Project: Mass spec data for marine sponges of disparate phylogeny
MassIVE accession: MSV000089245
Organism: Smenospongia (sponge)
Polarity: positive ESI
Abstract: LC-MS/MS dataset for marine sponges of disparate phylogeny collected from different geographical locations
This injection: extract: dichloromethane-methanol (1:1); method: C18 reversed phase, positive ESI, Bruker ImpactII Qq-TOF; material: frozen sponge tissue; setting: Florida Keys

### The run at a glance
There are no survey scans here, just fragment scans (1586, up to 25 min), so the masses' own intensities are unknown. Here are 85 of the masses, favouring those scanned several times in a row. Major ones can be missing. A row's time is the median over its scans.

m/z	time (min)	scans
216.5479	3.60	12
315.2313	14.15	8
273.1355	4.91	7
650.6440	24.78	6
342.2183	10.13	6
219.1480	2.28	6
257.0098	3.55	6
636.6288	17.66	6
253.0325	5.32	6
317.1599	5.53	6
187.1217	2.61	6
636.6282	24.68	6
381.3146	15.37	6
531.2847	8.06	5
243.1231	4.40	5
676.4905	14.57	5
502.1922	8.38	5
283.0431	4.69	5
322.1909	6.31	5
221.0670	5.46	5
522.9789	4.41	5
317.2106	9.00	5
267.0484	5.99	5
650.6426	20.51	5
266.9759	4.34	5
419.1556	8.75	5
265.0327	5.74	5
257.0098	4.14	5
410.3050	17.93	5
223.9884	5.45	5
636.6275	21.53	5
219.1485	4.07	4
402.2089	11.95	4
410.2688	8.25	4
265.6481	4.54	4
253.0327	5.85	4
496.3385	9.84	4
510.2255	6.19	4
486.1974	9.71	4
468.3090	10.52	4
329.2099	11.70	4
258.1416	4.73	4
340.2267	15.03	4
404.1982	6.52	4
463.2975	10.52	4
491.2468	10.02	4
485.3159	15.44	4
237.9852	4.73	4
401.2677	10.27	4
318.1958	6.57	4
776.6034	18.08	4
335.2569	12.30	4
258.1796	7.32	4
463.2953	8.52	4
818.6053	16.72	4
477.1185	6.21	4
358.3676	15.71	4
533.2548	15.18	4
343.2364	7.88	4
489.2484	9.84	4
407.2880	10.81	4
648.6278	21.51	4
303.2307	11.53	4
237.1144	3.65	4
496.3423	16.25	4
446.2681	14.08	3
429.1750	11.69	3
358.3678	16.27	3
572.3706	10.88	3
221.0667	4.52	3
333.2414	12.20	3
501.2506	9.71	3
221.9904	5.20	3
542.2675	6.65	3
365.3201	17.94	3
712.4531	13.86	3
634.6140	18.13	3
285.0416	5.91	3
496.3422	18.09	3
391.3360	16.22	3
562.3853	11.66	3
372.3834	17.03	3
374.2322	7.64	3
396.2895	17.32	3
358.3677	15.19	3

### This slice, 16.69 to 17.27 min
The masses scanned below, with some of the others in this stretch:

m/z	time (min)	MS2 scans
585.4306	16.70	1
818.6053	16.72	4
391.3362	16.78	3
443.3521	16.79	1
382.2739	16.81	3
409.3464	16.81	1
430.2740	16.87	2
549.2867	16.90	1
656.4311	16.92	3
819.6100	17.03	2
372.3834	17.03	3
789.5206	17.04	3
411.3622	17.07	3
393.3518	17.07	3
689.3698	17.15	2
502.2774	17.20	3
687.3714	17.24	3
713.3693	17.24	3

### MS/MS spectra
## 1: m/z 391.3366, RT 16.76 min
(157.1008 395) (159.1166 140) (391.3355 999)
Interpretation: Tentative composition C29H43+. Another ion of the same compound would help confirm this.
Peak formulas, by exact mass: 157.1008 C12H13+; 159.1166 C12H15+; 391.3355 C29H43+ (precursor)

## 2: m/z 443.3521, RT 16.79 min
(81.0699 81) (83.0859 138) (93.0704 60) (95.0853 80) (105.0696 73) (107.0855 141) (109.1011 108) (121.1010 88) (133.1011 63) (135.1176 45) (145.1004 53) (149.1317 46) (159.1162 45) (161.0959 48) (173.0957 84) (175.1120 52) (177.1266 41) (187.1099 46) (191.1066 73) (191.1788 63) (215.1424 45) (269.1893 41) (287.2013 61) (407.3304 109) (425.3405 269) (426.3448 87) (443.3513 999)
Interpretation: Ion formula C29H47O3+; adduct and structure open. Class: Steroids and steroid derivatives.
Peak formulas, by exact mass: 81.0699 C6H9+; 83.0859 C6H11+; 93.0704 C7H9+; 95.0853 C7H11+; 105.0696 C8H9+; 107.0855 C8H11+; 109.1011 C8H13+; 121.1010 C9H13+; 133.1011 C10H13+; 145.1004 C11H13+; 149.1317 C11H17+; 159.1162 C12H15+; 161.0959 C11H13O+; 173.0957 C12H13O+; 175.1120 C12H15O+; 177.1266 C12H17O+; 191.1066 C12H15O2+; 215.1424 C15H19O+; 269.1893 C19H25O+ loss of C10H22O2; 287.2013 C19H27O2+ loss of C10H20O; 407.3304 C29H43O+ loss of 2 H2O; 425.3405 C29H45O2+ loss of H2O; 443.3513 C29H47O3+ (precursor)

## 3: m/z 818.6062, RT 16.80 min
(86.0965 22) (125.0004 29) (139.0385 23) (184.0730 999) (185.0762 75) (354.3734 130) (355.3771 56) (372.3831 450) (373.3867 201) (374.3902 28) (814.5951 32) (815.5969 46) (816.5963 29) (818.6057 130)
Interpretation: Lipid: PC O-40:7 (C48H84NO7P, [M+H]+). Sum composition; the individual chains are not resolved.
Peak formulas, by exact mass: 184.0730 C5H15NO4P+; 354.3734 C23H48NO+; 372.3831 C23H50NO2+; 818.6057 C48H85NO7P+ (precursor)

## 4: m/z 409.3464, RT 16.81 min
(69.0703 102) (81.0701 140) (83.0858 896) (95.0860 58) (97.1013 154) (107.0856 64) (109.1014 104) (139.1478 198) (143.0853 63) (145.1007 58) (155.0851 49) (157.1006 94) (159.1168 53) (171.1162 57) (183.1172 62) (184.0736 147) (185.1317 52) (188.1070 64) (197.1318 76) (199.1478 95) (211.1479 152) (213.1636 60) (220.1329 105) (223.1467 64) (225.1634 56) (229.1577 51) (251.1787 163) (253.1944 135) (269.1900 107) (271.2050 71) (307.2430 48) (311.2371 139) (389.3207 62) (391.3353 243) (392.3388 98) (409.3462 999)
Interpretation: Ion formula C29H45O+; adduct and structure open. Class: Steroids and steroid derivatives.
Peak formulas, by exact mass: 69.0703 C5H9+; 81.0701 C6H9+; 83.0858 C6H11+; 95.0860 C7H11+; 97.1013 C7H13+; 107.0856 C8H11+; 109.1014 C8H13+; 139.1478 C10H19+; 143.0853 C11H11+; 145.1007 C11H13+; 155.0851 C12H11+; 157.1006 C12H13+; 159.1168 C12H15+; 171.1162 C13H15+; 183.1172 C14H15+; 185.1317 C14H17+; 197.1318 C15H17+; 199.1478 C15H19+; 211.1479 C16H19+ loss of C13H26O; 213.1636 C16H21+ loss of C13H24O; 223.1467 C17H19+ loss of C12H26O; 225.1634 C17H21+ loss of C12H24O; 229.1577 C16H21O+ loss of C13H24; 251.1787 C19H23+ loss of C10H22O; 253.1944 C19H25+ loss of C10H20O; 269.1900 C19H25O+ loss of C10H20; 271.2050 C19H27O+ loss of C10H18; 311.2371 C22H31O+ loss of C7H14; 391.3353 C29H43+ loss of H2O; 409.3462 C29H45O+ (precursor)

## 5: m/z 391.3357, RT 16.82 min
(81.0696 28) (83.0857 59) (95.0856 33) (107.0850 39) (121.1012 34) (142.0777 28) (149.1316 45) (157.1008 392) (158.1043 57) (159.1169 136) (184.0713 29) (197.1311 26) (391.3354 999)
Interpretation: Ion formula C29H43+; adduct and structure open. Another ion of the same compound would help confirm this.
Peak formulas, by exact mass: 81.0696 C6H9+; 83.0857 C6H11+; 95.0856 C7H11+; 107.0850 C8H11+; 121.1012 C9H13+; 149.1316 C11H17+; 157.1008 C12H13+; 159.1169 C12H15+; 197.1311 C15H17+ loss of C14H26; 391.3354 C29H43+ (precursor)

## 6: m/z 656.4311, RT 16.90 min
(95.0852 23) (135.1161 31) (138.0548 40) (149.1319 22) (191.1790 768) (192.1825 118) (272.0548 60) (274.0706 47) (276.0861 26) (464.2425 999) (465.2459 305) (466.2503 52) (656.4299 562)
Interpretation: Likely formula C42H57NO5 ([M+H]+, ion C42H58NO5+).
Peak formulas, by exact mass: 272.0548 C14H10NO5+; 274.0706 C14H12NO5+; 464.2425 C28H34NO5+ loss of C14H24; 656.4299 C42H58NO5+ (precursor)

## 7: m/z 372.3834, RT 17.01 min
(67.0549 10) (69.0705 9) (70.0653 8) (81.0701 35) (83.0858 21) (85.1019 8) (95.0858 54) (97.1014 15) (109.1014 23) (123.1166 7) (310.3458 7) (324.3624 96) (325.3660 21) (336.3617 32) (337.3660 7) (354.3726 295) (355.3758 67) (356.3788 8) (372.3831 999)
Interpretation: Likely formula C23H49NO2 ([M+H]+, ion C23H50NO2+).
Peak formulas, by exact mass: 81.0701 C6H9+; 83.0858 C6H11+; 95.0858 C7H11+; 97.1014 C7H13+; 109.1014 C8H13+; 324.3624 C22H46N+ loss of CH4O2; 336.3617 C23H46N+ loss of 2 H2O; 354.3726 C23H48NO+ loss of H2O; 372.3831 C23H50NO2+ (precursor)

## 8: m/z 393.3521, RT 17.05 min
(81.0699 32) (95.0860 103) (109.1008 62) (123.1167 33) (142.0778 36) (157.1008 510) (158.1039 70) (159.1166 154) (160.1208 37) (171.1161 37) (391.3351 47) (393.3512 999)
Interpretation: Tentative composition C29H45+. A better scan would help confirm this.
Peak formulas, by exact mass: 81.0699 C6H9+; 95.0860 C7H11+; 109.1008 C8H13+; 123.1167 C9H15+; 157.1008 C12H13+; 159.1166 C12H15+; 171.1161 C13H15+; 393.3512 C29H45+ (precursor)

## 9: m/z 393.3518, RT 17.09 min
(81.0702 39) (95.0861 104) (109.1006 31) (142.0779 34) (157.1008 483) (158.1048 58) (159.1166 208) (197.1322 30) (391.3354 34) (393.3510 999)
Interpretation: Tentative composition C29H45+. A better scan would help confirm this.
Peak formulas, by exact mass: 81.0702 C6H9+; 95.0861 C7H11+; 109.1006 C8H13+; 157.1008 C12H13+; 159.1166 C12H15+; 197.1322 C15H17+ loss of C14H28; 393.3510 C29H45+ (precursor)

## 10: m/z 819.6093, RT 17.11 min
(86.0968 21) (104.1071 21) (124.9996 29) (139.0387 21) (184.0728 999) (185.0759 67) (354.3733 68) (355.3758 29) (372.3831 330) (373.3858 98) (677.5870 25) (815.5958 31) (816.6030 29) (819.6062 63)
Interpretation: Probably PC O-40:7, C48H84NO7P, as [M+H]+. The selected precursor is its M+1 isotope peak.

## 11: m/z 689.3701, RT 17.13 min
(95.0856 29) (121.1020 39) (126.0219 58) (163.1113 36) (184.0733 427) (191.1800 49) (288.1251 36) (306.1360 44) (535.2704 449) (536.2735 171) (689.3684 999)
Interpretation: Small ions: 95.0856 C7H11+.

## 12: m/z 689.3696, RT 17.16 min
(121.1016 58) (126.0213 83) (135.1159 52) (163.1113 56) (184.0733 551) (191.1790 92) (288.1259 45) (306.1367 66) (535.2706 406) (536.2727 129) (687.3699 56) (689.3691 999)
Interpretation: Small ions: 135.1159 C10H15+, 121.1016 C9H13+.

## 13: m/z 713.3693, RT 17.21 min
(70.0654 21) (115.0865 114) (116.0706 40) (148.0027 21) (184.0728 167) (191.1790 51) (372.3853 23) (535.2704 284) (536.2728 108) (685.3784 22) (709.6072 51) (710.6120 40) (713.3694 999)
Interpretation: Small ions: 116.0706 C5H10NO2+, 115.0865 C5H11N2O+, 70.0654 C4H8N+.

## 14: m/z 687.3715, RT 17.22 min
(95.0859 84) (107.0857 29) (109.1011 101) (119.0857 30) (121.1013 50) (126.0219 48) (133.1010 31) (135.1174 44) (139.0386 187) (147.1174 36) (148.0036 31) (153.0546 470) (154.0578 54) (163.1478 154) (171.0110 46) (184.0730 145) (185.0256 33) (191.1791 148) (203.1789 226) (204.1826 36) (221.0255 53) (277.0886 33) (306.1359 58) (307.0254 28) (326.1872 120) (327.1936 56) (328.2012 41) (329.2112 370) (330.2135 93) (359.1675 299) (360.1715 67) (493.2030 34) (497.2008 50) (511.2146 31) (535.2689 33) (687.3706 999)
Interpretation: Small ions: 163.1478 C12H19+, 153.0546 C8H9O3+, 133.1010 C10H13+, 121.1013 C9H13+, 119.0857 C9H11+, 109.1011 C8H13+, 107.0857 C8H11+, 95.0859 C7H11+.

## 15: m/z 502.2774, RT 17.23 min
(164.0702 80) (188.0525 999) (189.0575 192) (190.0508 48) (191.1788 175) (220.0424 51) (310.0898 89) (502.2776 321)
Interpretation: Candidate ion formulas, none certain: C26H41NNaO7+, score 0.13.

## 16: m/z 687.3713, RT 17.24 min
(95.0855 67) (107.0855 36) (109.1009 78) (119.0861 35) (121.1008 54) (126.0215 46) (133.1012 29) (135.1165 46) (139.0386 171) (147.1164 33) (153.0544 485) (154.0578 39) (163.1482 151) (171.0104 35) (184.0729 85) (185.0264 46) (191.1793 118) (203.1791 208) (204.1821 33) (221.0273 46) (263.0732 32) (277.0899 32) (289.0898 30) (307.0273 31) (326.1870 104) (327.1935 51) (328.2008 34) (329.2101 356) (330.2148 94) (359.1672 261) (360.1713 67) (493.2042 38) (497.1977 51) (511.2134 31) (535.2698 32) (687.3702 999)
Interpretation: Small ions: 163.1482 C12H19+, 153.0544 C8H9O3+, 147.1164 C11H15+, 139.0386 C7H7O3+, 135.1165 C10H15+, 133.1012 C10H13+, 121.1008 C9H13+, 109.1009 C8H13+, 107.0855 C8H11+, 95.0855 C7H11+.

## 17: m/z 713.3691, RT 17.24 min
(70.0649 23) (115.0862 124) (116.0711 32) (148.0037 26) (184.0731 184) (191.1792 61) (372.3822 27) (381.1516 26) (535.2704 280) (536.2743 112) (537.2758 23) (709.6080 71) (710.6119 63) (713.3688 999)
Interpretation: Small ions: 116.0711 C5H10NO2+, 115.0862 C5H11N2O+, 70.0649 C4H8N+.

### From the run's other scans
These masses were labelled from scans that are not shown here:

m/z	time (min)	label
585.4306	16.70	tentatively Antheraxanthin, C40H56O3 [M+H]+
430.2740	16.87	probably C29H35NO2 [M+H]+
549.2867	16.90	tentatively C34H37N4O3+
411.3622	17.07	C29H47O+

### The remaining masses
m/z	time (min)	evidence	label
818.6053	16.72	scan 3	PC O-40:7, C48H84NO7P [M+H]+
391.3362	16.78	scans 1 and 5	tentatively C29H43+
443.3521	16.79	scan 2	C29H47O3+
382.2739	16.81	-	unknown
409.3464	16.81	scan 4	C29H45O+
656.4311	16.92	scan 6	probably C42H57NO5 [M+H]+
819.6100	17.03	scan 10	perhaps an isotope peak of C48H85NO7P+
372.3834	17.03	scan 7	probably C23H49NO2 [M+H]+
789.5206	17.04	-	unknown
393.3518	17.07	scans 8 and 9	tentatively C29H45+
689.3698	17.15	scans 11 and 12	unknown
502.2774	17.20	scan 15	unknown
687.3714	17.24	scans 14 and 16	unknown
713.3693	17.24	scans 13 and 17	unknown